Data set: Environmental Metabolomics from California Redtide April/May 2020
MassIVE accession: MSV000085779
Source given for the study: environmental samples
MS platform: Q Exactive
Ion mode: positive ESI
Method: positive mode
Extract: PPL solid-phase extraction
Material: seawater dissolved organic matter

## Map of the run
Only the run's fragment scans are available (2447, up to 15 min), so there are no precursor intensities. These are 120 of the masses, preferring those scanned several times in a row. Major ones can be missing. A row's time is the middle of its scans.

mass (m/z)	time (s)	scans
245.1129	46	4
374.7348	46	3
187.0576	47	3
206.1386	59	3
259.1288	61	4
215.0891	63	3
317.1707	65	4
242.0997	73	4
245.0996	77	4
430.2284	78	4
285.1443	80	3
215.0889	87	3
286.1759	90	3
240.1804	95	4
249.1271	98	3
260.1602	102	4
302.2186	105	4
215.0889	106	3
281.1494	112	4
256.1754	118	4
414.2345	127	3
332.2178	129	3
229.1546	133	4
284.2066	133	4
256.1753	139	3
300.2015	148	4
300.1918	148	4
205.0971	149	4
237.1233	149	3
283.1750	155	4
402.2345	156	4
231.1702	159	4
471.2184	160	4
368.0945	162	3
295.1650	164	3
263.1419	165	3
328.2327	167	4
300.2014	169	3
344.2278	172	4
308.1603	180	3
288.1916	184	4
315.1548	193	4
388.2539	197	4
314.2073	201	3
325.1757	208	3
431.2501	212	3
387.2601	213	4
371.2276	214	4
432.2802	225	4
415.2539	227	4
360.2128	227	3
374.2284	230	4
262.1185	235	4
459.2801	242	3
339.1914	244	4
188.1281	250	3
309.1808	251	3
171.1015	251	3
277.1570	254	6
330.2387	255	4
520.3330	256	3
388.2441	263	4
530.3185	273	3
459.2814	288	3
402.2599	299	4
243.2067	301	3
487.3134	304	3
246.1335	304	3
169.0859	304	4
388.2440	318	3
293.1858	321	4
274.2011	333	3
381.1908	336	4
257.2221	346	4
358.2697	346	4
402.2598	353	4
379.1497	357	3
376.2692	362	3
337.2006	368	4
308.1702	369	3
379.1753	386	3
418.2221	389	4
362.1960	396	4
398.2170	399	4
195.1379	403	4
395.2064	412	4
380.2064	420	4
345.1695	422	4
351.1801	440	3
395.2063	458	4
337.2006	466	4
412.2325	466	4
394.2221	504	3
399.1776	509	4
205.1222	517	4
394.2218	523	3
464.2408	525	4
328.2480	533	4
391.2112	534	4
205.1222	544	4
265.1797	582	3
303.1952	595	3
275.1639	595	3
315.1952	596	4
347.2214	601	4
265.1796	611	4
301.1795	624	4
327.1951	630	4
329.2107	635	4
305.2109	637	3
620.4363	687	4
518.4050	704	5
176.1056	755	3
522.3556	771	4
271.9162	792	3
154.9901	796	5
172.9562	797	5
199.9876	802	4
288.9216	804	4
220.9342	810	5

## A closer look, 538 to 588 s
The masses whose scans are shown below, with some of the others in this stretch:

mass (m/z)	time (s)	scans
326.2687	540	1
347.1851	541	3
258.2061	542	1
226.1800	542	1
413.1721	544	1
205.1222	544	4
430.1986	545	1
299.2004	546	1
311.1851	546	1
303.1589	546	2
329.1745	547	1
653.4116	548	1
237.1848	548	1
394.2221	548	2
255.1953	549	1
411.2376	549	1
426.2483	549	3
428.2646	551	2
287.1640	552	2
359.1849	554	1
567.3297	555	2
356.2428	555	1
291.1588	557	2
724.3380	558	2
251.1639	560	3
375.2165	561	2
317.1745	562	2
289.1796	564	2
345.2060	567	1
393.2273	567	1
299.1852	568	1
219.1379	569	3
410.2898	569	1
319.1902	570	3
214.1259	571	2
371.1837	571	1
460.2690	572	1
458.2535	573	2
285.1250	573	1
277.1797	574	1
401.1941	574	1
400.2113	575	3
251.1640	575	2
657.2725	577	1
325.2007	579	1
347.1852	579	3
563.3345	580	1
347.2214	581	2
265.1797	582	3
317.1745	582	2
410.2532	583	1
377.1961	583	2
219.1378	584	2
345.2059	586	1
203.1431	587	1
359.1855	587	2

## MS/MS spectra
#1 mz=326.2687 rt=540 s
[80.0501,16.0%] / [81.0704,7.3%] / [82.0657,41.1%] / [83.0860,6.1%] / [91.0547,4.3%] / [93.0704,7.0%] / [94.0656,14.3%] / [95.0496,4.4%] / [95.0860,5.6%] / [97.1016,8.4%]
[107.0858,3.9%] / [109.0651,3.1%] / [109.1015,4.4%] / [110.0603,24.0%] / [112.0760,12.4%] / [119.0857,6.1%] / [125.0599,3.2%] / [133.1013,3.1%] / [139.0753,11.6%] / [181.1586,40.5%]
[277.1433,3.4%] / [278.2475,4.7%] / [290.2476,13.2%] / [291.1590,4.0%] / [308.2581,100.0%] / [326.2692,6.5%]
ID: Composition C19H36NO3+; not identified further. Estimated probability 0.99.
Assigned peaks: m/z 326.2692 C19H36NO3+ (precursor) | m/z 308.2581 C19H34NO2+ loss of H2O | m/z 290.2476 C19H32NO+ loss of 2 H2O | m/z 278.2475 C18H32NO+ loss of CH4O2 | m/z 181.1586 C12H21O+ | m/z 139.0753 C8H11O2+ | m/z 119.0857 C9H11+ | m/z 112.0760 C6H10NO+ | m/z 110.0603 C6H8NO+ | m/z 109.1015 C8H13+ | m/z 97.1016 C7H13+ | m/z 95.0860 C7H11+ | m/z 95.0496 C6H7O+ | m/z 94.0656 C6H8N+ | m/z 93.0704 C7H9+ | m/z 91.0547 C7H7+ | m/z 83.0860 C6H11+ | m/z 82.0657 C5H8N+ | m/z 81.0704 C6H9+ | m/z 80.0501 C5H6N+

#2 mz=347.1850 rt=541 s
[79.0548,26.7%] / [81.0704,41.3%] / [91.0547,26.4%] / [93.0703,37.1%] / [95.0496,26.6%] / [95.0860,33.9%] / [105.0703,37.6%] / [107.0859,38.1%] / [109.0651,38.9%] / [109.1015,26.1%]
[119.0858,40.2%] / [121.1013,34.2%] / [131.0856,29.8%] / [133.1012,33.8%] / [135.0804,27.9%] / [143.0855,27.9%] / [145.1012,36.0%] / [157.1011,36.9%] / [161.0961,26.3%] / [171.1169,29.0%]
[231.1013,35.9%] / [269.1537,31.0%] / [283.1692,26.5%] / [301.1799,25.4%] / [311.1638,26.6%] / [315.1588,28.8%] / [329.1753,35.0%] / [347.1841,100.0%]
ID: Composition C20H27O5+; not identified further. This scan alone may not settle the call. Estimated probability 0.97.
Assigned peaks: m/z 347.1841 C20H27O5+ (precursor) | m/z 329.1753 C20H25O4+ loss of H2O | m/z 315.1588 C19H23O4+ loss of CH4O | m/z 311.1638 C20H23O3+ loss of 2 H2O | m/z 301.1799 C19H25O3+ loss of CH2O2 | m/z 283.1692 C19H23O2+ loss of CH2O2 + H2O | m/z 269.1537 C18H21O2+ loss of C2H6O3 | m/z 231.1013 C14H15O3+ | m/z 171.1169 C13H15+ | m/z 161.0961 C11H13O+ | m/z 157.1011 C12H13+ | m/z 143.0855 C11H11+ | m/z 119.0858 C9H11+ | m/z 109.1015 C8H13+ | m/z 109.0651 C7H9O+ | m/z 107.0859 C8H11+ | m/z 105.0703 C8H9+ | m/z 95.0860 C7H11+ | m/z 95.0496 C6H7O+ | m/z 93.0703 C7H9+ | m/z 91.0547 C7H7+ | m/z 81.0704 C6H9+ | m/z 79.0548 C6H7+

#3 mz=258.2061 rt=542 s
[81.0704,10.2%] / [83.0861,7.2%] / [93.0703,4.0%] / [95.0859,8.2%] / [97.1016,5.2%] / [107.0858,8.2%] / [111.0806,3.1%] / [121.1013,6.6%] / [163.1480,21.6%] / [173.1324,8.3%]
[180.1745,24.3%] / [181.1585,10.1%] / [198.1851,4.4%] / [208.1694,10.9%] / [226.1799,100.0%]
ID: Composition C14H28NO3+; not identified further. Estimated probability 1.00. Class: Fatty Acyls.
Assigned peaks: m/z 226.1799 C13H24NO2+ loss of CH4O | m/z 208.1694 C13H22NO+ | m/z 198.1851 C12H24NO+ loss of C2H4O2 | m/z 181.1585 C12H21O+ loss of C2H7NO2 | m/z 180.1745 C12H22N+ loss of C2H6O3 | m/z 173.1324 C13H17+ | m/z 163.1480 C12H19+ | m/z 107.0858 C8H11+ | m/z 97.1016 C7H13+ | m/z 95.0859 C7H11+ | m/z 93.0703 C7H9+ | m/z 83.0861 C6H11+ | m/z 81.0704 C6H9+

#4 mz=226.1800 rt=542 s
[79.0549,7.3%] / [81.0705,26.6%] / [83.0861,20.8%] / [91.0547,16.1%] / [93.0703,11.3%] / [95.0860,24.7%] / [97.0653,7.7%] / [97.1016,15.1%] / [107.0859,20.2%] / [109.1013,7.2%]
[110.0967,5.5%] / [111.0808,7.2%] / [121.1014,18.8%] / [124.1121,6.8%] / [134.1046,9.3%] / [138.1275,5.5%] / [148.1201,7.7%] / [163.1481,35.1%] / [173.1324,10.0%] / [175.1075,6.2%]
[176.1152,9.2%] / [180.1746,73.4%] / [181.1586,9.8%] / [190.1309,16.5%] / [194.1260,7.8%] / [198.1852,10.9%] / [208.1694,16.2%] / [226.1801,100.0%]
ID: Composition C13H24NO2+; not identified further. Estimated probability 1.00.
Assigned peaks: m/z 226.1801 C13H24NO2+ (precursor) | m/z 208.1694 C13H22NO+ loss of H2O | m/z 198.1852 C12H24NO+ loss of CO | m/z 181.1586 C12H21O+ loss of CH3NO | m/z 180.1746 C12H22N+ loss of CH2O2 | m/z 173.1324 C13H17+ loss of 2 H2O + NH3 | m/z 163.1481 C12H19+ loss of CH5NO2 | m/z 138.1275 C9H16N+ loss of C4H8O2 | m/z 124.1121 C8H14N+ | m/z 111.0808 C7H11O+ | m/z 110.0967 C7H12N+ | m/z 109.1013 C8H13+ | m/z 107.0859 C8H11+ | m/z 97.1016 C7H13+ | m/z 97.0653 C6H9O+ | m/z 95.0860 C7H11+ | m/z 93.0703 C7H9+ | m/z 91.0547 C7H7+ | m/z 83.0861 C6H11+ | m/z 81.0705 C6H9+ | m/z 79.0549 C6H7+

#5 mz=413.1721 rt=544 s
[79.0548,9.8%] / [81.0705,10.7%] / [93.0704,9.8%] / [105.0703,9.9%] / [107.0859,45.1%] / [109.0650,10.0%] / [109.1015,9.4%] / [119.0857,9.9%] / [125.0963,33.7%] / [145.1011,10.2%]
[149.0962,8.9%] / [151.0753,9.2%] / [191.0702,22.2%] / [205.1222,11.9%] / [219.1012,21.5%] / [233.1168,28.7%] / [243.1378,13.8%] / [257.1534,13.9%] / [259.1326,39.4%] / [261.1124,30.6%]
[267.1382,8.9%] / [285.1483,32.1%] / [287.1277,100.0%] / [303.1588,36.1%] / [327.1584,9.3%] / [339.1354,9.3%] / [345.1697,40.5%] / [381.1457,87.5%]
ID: Precursor loses CH4O to 381.1457. Tentative formulas, best first: C20H30O7P+, score 0.78; C25H26NaO4+, score 0.09. Top candidate: [M+H]+ of C20H29O7P. Under C20H30O7P+: assigned ions: 381.1457 C19H26O6P+, 339.1354 C17H24O5P+, 303.1588 C18H23O4+, 287.1277 C17H19O4+, 285.1483 C18H21O3+, 267.1382 C18H19O2+, 261.1124 C15H17O4+, 259.1326 C16H19O3+, 257.1534 C17H21O2+, 243.1378 C16H19O2+, 233.1168 C14H17O3+, 219.1012 C13H15O3+, 205.1222 C13H17O2+, 191.0702 C11H11O3+, 151.0753 C9H11O2+, 149.0962 C10H13O+, 125.0963 C8H13O+, 119.0857 C9H11+, 109.1015 C8H13+, 109.0650 C7H9O+, 107.0859 C8H11+, 105.0703 C8H9+, 93.0704 C7H9+, 81.0705 C6H9+, 79.0548 C6H7+. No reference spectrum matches.

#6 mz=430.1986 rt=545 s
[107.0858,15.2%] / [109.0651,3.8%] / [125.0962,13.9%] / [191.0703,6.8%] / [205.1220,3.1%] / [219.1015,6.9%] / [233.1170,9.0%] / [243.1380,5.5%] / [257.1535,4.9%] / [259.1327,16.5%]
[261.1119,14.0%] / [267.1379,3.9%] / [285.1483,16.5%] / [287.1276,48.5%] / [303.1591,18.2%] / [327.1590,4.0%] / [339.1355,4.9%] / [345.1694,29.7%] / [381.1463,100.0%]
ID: Ion formula probably C21H33ClNO6+. Estimated probability 0.59.
Assigned peaks: m/z 381.1463 C20H26ClO5+ | m/z 345.1694 C17H28ClNO4+• | m/z 339.1355 C18H24ClO4+ loss of C3H9NO2 | m/z 303.1591 C18H23O4+ | m/z 287.1276 C14H22ClNO3+• | m/z 285.1483 C18H21O3+ | m/z 233.1170 C14H17O3+ | m/z 219.1015 C13H15O3+ | m/z 191.0703 C11H11O3+ | m/z 125.0962 C8H13O+ | m/z 107.0858 C8H11+

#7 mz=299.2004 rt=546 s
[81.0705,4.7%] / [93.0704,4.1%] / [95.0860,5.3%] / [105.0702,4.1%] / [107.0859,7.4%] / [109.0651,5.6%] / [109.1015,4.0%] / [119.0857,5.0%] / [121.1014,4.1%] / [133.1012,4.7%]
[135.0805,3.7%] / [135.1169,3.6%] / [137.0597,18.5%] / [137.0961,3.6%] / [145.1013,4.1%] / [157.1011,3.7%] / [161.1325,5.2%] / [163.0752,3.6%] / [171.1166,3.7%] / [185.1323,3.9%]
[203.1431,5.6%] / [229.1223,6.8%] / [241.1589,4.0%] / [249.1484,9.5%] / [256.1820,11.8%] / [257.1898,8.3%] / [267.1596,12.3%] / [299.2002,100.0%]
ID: Composition C20H27O2+; not identified further. Estimated probability 0.99.
Assigned peaks: m/z 299.2002 C20H27O2+ (precursor) | m/z 257.1898 C18H25O+ loss of C2H2O | m/z 256.1820 C18H24O+• | m/z 241.1589 C17H21O+ loss of C3H6O | m/z 229.1223 C15H17O2+ loss of C5H10 | m/z 203.1431 C14H19O+ loss of C6H8O | m/z 185.1323 C14H17+ | m/z 171.1166 C13H15+ | m/z 163.0752 C10H11O2+ | m/z 161.1325 C12H17+ | m/z 157.1011 C12H13+ | m/z 137.0961 C9H13O+ | m/z 137.0597 C8H9O2+ | m/z 135.1169 C10H15+ | m/z 119.0857 C9H11+ | m/z 109.1015 C8H13+ | m/z 109.0651 C7H9O+ | m/z 107.0859 C8H11+ | m/z 105.0702 C8H9+ | m/z 95.0860 C7H11+ | m/z 93.0704 C7H9+ | m/z 81.0705 C6H9+

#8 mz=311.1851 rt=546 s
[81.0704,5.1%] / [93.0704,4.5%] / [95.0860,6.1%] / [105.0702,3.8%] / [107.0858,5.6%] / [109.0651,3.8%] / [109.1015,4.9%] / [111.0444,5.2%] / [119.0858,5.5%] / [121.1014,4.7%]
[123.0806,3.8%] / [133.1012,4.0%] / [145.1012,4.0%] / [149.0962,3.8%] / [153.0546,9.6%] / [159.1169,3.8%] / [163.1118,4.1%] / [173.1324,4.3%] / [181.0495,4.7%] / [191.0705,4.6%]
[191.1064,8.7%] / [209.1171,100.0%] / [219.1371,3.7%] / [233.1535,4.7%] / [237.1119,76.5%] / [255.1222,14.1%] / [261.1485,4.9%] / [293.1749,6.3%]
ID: Ion formula probably C17H27O5+. Estimated probability 0.83.
Assigned peaks: m/z 293.1749 C17H25O4+ loss of H2O | m/z 261.1485 C16H21O3+ | m/z 255.1222 C13H19O5+ loss of C4H8 | m/z 237.1119 C13H17O4+ loss of C4H10O | m/z 233.1535 C15H21O2+ loss of C2H6O3 | m/z 209.1171 C12H17O3+ | m/z 191.1064 C12H15O2+ | m/z 181.0495 C9H9O4+ | m/z 173.1324 C13H17+ | m/z 163.1118 C11H15O+ | m/z 153.0546 C8H9O3+ | m/z 119.0858 C9H11+ | m/z 111.0444 C6H7O2+ | m/z 109.1015 C8H13+ | m/z 107.0858 C8H11+ | m/z 95.0860 C7H11+ | m/z 93.0704 C7H9+ | m/z 81.0704 C6H9+

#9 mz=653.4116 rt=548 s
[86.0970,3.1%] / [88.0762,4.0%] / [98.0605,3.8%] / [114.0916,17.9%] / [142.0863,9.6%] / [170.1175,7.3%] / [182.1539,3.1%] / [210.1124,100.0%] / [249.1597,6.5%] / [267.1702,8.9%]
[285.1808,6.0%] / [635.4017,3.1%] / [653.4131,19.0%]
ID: Tentative formulas, best first: C33H57N4O9+, score 0.79. Top candidate: [M+H]+ of C33H56N4O9. Under C33H57N4O9+: fragment formulas: 285.1808 C14H25N2O4+, 267.1702 C14H23N2O3+, 249.1597 C14H21N2O2+, 210.1124 C11H16NO3+, 170.1175 C9H16NO2+, 142.0863 C7H12NO2+, 114.0916 C6H12NO+, 88.0762 C4H10NO+. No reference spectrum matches.

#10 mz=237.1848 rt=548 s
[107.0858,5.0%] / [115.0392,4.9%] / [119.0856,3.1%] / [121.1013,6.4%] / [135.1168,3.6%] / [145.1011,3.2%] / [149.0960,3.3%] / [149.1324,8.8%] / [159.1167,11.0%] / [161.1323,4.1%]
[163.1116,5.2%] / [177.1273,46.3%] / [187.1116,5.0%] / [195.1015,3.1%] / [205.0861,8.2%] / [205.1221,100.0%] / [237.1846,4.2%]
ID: Composition C15H25O2+; not identified further. Some main peaks are unassigned, so the spectrum may be mixed.

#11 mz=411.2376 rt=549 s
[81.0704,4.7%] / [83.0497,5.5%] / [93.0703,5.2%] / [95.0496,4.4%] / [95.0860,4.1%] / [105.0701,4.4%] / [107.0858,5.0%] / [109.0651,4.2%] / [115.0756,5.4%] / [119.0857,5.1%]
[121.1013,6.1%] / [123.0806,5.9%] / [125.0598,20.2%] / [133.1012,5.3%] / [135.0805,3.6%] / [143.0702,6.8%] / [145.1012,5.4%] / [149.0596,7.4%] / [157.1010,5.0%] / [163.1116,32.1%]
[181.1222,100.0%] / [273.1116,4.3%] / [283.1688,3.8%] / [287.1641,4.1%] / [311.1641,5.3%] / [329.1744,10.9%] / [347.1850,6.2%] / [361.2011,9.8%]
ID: Ion C22H35O7+, likely [M+H]+ of C22H34O7; structure open. Estimated probability 0.90.
Assigned peaks: m/z 361.2011 C21H29O5+ | m/z 347.1850 C20H27O5+ | m/z 329.1744 C20H25O4+ | m/z 311.1641 C20H23O3+ | m/z 181.1222 C11H17O2+ | m/z 163.1116 C11H15O+ | m/z 157.1010 C12H13+ | m/z 149.0596 C9H9O2+ | m/z 143.0702 C7H11O3+ | m/z 125.0598 C7H9O2+ | m/z 123.0806 C8H11O+ | m/z 119.0857 C9H11+ | m/z 115.0756 C6H11O2+ | m/z 109.0651 C7H9O+ | m/z 107.0858 C8H11+ | m/z 105.0701 C8H9+ | m/z 95.0860 C7H11+ | m/z 95.0496 C6H7O+ | m/z 93.0703 C7H9+ | m/z 83.0497 C5H7O+ | m/z 81.0704 C6H9+

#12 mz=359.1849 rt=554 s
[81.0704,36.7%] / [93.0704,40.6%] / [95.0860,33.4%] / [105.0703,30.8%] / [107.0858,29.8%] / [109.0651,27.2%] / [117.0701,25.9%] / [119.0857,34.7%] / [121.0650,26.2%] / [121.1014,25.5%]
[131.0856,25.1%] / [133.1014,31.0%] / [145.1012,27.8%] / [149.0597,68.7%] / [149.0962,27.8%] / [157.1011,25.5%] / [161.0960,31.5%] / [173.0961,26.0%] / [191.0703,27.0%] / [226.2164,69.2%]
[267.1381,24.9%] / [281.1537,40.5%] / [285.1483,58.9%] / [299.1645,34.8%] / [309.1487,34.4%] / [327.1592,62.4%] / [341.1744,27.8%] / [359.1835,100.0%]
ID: Composition C21H27O5+; not identified further. Estimated probability 1.00.
Assigned peaks: m/z 359.1835 C21H27O5+ (precursor) | m/z 341.1744 C21H25O4+ loss of H2O | m/z 327.1592 C20H23O4+ loss of CH4O | m/z 309.1487 C20H21O3+ | m/z 299.1645 C19H23O3+ loss of C2H4O2 | m/z 285.1483 C18H21O3+ loss of C3H6O2 | m/z 281.1537 C19H21O2+ loss of C2H6O3 | m/z 267.1381 C18H19O2+ loss of C3H8O3 | m/z 191.0703 C11H11O3+ | m/z 173.0961 C12H13O+ | m/z 161.0960 C11H13O+ | m/z 157.1011 C12H13+ | m/z 149.0962 C10H13O+ | m/z 149.0597 C9H9O2+ | m/z 121.0650 C8H9O+ | m/z 119.0857 C9H11+ | m/z 117.0701 C9H9+ | m/z 109.0651 C7H9O+ | m/z 107.0858 C8H11+ | m/z 105.0703 C8H9+ | m/z 95.0860 C7H11+ | m/z 93.0704 C7H9+ | m/z 81.0704 C6H9+

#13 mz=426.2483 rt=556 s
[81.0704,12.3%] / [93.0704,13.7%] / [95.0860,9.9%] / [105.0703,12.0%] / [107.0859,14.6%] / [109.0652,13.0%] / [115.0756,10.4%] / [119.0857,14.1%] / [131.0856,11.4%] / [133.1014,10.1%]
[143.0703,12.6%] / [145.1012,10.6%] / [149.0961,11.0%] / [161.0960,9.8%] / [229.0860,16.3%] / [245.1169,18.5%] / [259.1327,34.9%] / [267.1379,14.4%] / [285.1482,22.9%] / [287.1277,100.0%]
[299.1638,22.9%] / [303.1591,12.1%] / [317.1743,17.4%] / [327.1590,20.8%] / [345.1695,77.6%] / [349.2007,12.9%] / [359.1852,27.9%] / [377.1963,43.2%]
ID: Ion C22H36NO7+, likely [M+NH4]+ of C22H32O7; structure open. Estimated probability 0.96.
Assigned peaks: m/z 377.1963 C21H29O6+ | m/z 359.1852 C21H27O5+ | m/z 349.2007 C20H29O5+ loss of C2H7NO2 | m/z 345.1695 C20H25O5+ | m/z 327.1590 C20H23O4+ | m/z 317.1743 C19H25O4+ | m/z 299.1638 C19H23O3+ | m/z 229.0860 C14H13O3+ | m/z 161.0960 C11H13O+ | m/z 149.0961 C10H13O+ | m/z 143.0703 C7H11O3+ | m/z 119.0857 C9H11+ | m/z 115.0756 C6H11O2+ | m/z 109.0652 C7H9O+ | m/z 107.0859 C8H11+ | m/z 105.0703 C8H9+ | m/z 95.0860 C7H11+ | m/z 93.0704 C7H9+ | m/z 81.0704 C6H9+

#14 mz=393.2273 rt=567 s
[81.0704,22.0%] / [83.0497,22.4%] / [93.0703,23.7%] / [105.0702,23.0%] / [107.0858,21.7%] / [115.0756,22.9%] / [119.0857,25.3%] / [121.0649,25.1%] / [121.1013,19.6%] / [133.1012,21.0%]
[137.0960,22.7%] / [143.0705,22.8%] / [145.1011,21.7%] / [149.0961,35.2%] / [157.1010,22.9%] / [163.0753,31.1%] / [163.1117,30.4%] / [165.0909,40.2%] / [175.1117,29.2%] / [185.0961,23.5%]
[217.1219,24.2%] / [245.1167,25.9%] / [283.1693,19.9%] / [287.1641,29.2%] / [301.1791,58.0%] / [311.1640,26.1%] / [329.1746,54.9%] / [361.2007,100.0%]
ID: Ion C22H33O6+, likely [M+H]+ of C22H32O6; structure open. Estimated probability 0.82.
Assigned peaks: m/z 361.2007 C21H29O5+ loss of CH4O | m/z 329.1746 C20H25O4+ | m/z 311.1640 C20H23O3+ | m/z 301.1791 C19H25O3+ loss of C3H8O3 | m/z 287.1641 C18H23O3+ | m/z 283.1693 C19H23O2+ | m/z 245.1167 C15H17O3+ | m/z 217.1219 C14H17O2+ | m/z 185.0961 C13H13O+ | m/z 175.1117 C12H15O+ | m/z 165.0909 C10H13O2+ | m/z 163.1117 C11H15O+ | m/z 163.0753 C10H11O2+ | m/z 157.1010 C12H13+ | m/z 149.0961 C10H13O+ | m/z 143.0705 C7H11O3+ | m/z 137.0960 C9H13O+ | m/z 121.0649 C8H9O+ | m/z 119.0857 C9H11+ | m/z 115.0756 C6H11O2+ | m/z 107.0858 C8H11+ | m/z 105.0702 C8H9+ | m/z 93.0703 C7H9+ | m/z 83.0497 C5H7O+ | m/z 81.0704 C6H9+

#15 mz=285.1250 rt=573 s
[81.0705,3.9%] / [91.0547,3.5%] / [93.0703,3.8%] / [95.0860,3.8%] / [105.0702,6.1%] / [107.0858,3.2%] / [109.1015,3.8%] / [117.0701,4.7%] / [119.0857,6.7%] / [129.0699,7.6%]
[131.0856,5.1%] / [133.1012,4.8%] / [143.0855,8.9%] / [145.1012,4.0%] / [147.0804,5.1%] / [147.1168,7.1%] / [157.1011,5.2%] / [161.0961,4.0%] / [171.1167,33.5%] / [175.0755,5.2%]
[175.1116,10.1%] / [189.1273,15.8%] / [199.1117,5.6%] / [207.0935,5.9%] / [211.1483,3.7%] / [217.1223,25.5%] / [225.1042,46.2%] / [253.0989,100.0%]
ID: Ion formula probably C15H22ClO3+. Estimated probability 0.64.
Assigned peaks: m/z 253.0989 C14H18ClO2+ loss of CH4O | m/z 225.1042 C13H18ClO+ loss of C2H4O2 | m/z 217.1223 C14H17O2+ | m/z 207.0935 C13H16Cl+ loss of C2H6O3 | m/z 199.1117 C14H15O+ | m/z 189.1273 C13H17O+ loss of C2H5ClO2 | m/z 175.1116 C12H15O+ | m/z 171.1167 C13H15+ | m/z 157.1011 C12H13+ | m/z 147.1168 C11H15+ | m/z 147.0804 C10H11O+ | m/z 143.0855 C11H11+ | m/z 129.0699 C10H9+ | m/z 119.0857 C9H11+ | m/z 117.0701 C9H9+ | m/z 105.0702 C8H9+

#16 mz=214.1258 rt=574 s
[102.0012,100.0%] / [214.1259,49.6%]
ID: [M+H]+ of C11H19NOS, probably Octhilinone, CCCCCCCCn1sccc1=O. This scan alone may not settle the call. Estimated probability 0.88.
Assigned peaks: m/z 214.1259 C11H20NOS+ (precursor) | m/z 102.0012 C3H4NOS+
Candidates for C11H19NOS [M+H]+, with the chance of each: 0.88 Octhilinone, CCCCCCCCn1sccc1=O | 0.12 something else

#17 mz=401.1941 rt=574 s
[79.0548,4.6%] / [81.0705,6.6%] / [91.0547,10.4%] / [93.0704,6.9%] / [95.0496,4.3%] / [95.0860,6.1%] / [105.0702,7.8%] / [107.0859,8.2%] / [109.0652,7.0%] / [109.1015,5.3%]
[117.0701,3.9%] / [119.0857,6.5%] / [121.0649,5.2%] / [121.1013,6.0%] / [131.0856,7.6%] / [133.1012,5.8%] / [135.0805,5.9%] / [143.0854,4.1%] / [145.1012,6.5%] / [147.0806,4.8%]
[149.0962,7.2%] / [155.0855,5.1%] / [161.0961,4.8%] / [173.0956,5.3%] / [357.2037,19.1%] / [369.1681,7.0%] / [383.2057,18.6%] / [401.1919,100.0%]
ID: Ion C21H30NaO6+, likely [M+Na]+ of C21H30O6; structure open. Estimated probability 0.79.
Assigned peaks: m/z 401.1919 C21H30NaO6+ (precursor) | m/z 369.1681 C20H26NaO5+ loss of CH4O | m/z 357.2037 C20H30NaO4+ loss of CO2 | m/z 173.0956 C12H13O+ | m/z 161.0961 C11H13O+ | m/z 155.0855 C12H11+ | m/z 149.0962 C10H13O+ | m/z 147.0806 C10H11O+ | m/z 143.0854 C11H11+ | m/z 121.0649 C8H9O+ | m/z 119.0857 C9H11+ | m/z 117.0701 C9H9+ | m/z 109.1015 C8H13+ | m/z 109.0652 C7H9O+ | m/z 107.0859 C8H11+ | m/z 105.0702 C8H9+ | m/z 95.0860 C7H11+ | m/z 95.0496 C6H7O+ | m/z 93.0704 C7H9+ | m/z 91.0547 C7H7+ | m/z 81.0705 C6H9+ | m/z 79.0548 C6H7+

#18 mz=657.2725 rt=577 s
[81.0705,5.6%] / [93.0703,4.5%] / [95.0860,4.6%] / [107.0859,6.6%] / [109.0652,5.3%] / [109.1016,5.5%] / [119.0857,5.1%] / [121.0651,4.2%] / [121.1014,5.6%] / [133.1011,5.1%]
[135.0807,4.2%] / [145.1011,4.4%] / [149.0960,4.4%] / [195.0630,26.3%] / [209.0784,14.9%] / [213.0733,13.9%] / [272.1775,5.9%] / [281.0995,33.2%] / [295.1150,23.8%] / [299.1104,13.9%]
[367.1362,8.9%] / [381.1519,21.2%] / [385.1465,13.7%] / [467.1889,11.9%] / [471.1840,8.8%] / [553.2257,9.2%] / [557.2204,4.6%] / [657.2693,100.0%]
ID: By mass alone: 149.0960 C10H13O+, 121.0651 C8H9O+, 119.0857 C9H11+, 109.1016 C8H13+, 109.0652 C7H9O+, 107.0859 C8H11+, 95.0860 C7H11+, 93.0703 C7H9+. Tentative formulas, best first: C29H46NaO15+, score 0.14. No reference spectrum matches.

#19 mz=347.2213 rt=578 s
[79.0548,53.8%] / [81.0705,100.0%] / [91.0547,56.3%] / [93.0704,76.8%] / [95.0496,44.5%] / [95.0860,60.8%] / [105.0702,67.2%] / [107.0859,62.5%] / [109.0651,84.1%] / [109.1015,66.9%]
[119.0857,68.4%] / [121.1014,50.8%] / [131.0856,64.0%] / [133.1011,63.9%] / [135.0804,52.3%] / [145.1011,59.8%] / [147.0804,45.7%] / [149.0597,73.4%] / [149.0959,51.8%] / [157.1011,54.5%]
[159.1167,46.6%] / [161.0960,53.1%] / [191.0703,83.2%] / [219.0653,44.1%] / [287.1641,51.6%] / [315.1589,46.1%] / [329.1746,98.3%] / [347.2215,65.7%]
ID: Ion C21H31O4+, likely [M+H]+ of C21H30O4; structure open. Estimated probability 0.90.
Assigned peaks: m/z 347.2215 C21H31O4+ (precursor) | m/z 287.1641 C18H23O3+ loss of C3H8O | m/z 219.0653 C12H11O4+ | m/z 191.0703 C11H11O3+ | m/z 161.0960 C11H13O+ | m/z 159.1167 C12H15+ | m/z 157.1011 C12H13+ | m/z 149.0959 C10H13O+ | m/z 149.0597 C9H9O2+ | m/z 147.0804 C10H11O+ | m/z 119.0857 C9H11+ | m/z 109.1015 C8H13+ | m/z 109.0651 C7H9O+ | m/z 107.0859 C8H11+ | m/z 105.0702 C8H9+ | m/z 95.0860 C7H11+ | m/z 95.0496 C6H7O+ | m/z 93.0704 C7H9+ | m/z 91.0547 C7H7+ | m/z 81.0705 C6H9+ | m/z 79.0548 C6H7+

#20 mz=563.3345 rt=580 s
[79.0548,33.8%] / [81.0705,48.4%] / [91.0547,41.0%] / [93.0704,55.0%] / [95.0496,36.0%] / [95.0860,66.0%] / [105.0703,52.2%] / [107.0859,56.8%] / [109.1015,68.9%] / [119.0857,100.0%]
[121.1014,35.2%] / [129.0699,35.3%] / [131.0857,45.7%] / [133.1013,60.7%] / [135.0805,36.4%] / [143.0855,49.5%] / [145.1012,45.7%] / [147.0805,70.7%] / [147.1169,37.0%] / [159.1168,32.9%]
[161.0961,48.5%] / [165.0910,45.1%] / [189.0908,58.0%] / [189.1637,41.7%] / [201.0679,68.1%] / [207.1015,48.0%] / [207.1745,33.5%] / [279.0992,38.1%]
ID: By mass alone: 159.1168 C12H15+, 147.1169 C11H15+, 143.0855 C11H11+, 129.0699 C10H9+, 119.0857 C9H11+, 109.1015 C8H13+, 107.0859 C8H11+, 105.0703 C8H9+, 95.0860 C7H11+, 95.0496 C6H7O+, 93.0704 C7H9+, 91.0547 C7H7+. Possible markers: 91.0547 (benzyl or tropylium). Tentative formulas, best first: C28H52O9P+, score 0.15. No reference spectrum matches.

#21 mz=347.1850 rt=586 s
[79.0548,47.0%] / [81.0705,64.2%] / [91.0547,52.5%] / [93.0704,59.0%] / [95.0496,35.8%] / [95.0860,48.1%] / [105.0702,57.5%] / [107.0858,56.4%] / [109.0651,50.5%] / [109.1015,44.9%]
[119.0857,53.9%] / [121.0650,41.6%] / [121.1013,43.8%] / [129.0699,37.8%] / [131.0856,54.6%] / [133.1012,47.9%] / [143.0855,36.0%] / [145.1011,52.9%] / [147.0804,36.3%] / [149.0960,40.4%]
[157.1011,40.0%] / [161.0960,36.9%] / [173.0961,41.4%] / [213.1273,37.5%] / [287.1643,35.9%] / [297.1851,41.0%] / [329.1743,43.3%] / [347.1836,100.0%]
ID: Composition C20H27O5+; not identified further. This scan alone may not settle the call. Estimated probability 0.97.
Assigned peaks: m/z 347.1836 C20H27O5+ (precursor) | m/z 329.1743 C20H25O4+ loss of H2O | m/z 287.1643 C18H23O3+ loss of C2H4O2 | m/z 213.1273 C15H17O+ | m/z 173.0961 C12H13O+ | m/z 161.0960 C11H13O+ | m/z 157.1011 C12H13+ | m/z 149.0960 C10H13O+ | m/z 147.0804 C10H11O+ | m/z 143.0855 C11H11+ | m/z 129.0699 C10H9+ | m/z 121.0650 C8H9O+ | m/z 119.0857 C9H11+ | m/z 109.1015 C8H13+ | m/z 109.0651 C7H9O+ | m/z 107.0858 C8H11+ | m/z 105.0702 C8H9+ | m/z 95.0860 C7H11+ | m/z 95.0496 C6H7O+ | m/z 93.0704 C7H9+ | m/z 91.0547 C7H7+ | m/z 81.0705 C6H9+ | m/z 79.0548 C6H7+

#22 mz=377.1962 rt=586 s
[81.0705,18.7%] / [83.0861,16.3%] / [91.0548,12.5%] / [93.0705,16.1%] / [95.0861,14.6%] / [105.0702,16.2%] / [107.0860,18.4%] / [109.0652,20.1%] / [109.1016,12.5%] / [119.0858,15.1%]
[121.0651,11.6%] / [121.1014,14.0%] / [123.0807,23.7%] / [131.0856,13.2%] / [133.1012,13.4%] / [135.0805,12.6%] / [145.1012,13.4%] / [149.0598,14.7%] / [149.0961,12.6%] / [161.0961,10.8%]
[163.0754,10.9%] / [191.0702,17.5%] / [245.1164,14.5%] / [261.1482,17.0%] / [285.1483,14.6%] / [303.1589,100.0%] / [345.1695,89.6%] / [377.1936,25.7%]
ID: Ion C21H29O6+, likely [M+H]+ of C21H28O6; structure open. Estimated probability 0.84.
Assigned peaks: m/z 377.1936 C21H29O6+ (precursor) | m/z 345.1695 C20H25O5+ loss of CH4O | m/z 303.1589 C18H23O4+ loss of C3H6O2 | m/z 285.1483 C18H21O3+ loss of C3H8O3 | m/z 261.1482 C16H21O3+ | m/z 245.1164 C15H17O3+ | m/z 191.0702 C11H11O3+ | m/z 163.0754 C10H11O2+ | m/z 161.0961 C11H13O+ | m/z 149.0961 C10H13O+ | m/z 149.0598 C9H9O2+ | m/z 123.0807 C8H11O+ | m/z 121.0651 C8H9O+ | m/z 119.0858 C9H11+ | m/z 109.1016 C8H13+ | m/z 109.0652 C7H9O+ | m/z 107.0860 C8H11+ | m/z 105.0702 C8H9+ | m/z 95.0861 C7H11+ | m/z 93.0705 C7H9+ | m/z 91.0548 C7H7+ | m/z 83.0861 C6H11+ | m/z 81.0705 C6H9+

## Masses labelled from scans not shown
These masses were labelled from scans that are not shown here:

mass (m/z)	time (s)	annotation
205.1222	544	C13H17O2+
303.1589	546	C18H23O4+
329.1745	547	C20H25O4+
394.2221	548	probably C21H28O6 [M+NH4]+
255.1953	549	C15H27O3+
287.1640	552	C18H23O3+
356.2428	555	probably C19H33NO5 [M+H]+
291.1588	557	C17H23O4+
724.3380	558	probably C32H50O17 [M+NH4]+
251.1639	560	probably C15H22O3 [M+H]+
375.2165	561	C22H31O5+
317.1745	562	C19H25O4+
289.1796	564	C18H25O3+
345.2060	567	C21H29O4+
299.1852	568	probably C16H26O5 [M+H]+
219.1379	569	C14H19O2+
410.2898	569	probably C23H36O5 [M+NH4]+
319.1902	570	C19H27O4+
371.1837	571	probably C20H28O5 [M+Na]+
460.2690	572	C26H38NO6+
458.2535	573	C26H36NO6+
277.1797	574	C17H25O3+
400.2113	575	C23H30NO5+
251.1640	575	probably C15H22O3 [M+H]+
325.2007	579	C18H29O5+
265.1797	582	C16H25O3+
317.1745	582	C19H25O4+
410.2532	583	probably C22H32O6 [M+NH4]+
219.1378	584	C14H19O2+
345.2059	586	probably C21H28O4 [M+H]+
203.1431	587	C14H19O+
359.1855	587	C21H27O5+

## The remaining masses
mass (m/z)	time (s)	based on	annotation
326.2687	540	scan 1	C19H36NO3+
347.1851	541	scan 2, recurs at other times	probably C20H27O5+ (perhaps background, or a peak's tail)
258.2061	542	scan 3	C14H28NO3+
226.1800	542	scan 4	C13H24NO2+
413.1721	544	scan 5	no label
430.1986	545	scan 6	tentatively C21H33ClNO6+
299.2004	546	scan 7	C20H27O2+
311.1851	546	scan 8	tentatively C17H27O5+
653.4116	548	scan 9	no label
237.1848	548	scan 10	probably C15H25O2+ (the spectrum may be mixed)
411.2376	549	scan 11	probably C22H34O7 [M+H]+
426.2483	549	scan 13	probably C22H32O7 [M+NH4]+
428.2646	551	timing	probably [M+NH4]+ of the molecule that gives 411.2376 (C22H34O7)
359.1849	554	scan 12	C21H27O5+
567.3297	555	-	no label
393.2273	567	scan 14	probably C22H32O6 [M+H]+
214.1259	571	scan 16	likely Octhilinone, C11H19NOS [M+H]+, usually a lab contaminant
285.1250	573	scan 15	tentatively C15H22ClO3+
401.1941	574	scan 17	probably C21H30O6 [M+Na]+
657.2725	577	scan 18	no label
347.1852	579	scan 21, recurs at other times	probably C20H27O5+ (perhaps background, or a peak's tail)
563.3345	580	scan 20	no label
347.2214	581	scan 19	probably C21H30O4 [M+H]+
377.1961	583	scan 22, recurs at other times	probably C21H28O6 [M+H]+ (perhaps background, or a peak's tail)

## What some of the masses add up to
- At 549 s, 2 masses probably come from one molecule, C22H34O7: 411.2376 [M+H]+ and 428.2646 [M+NH4]+.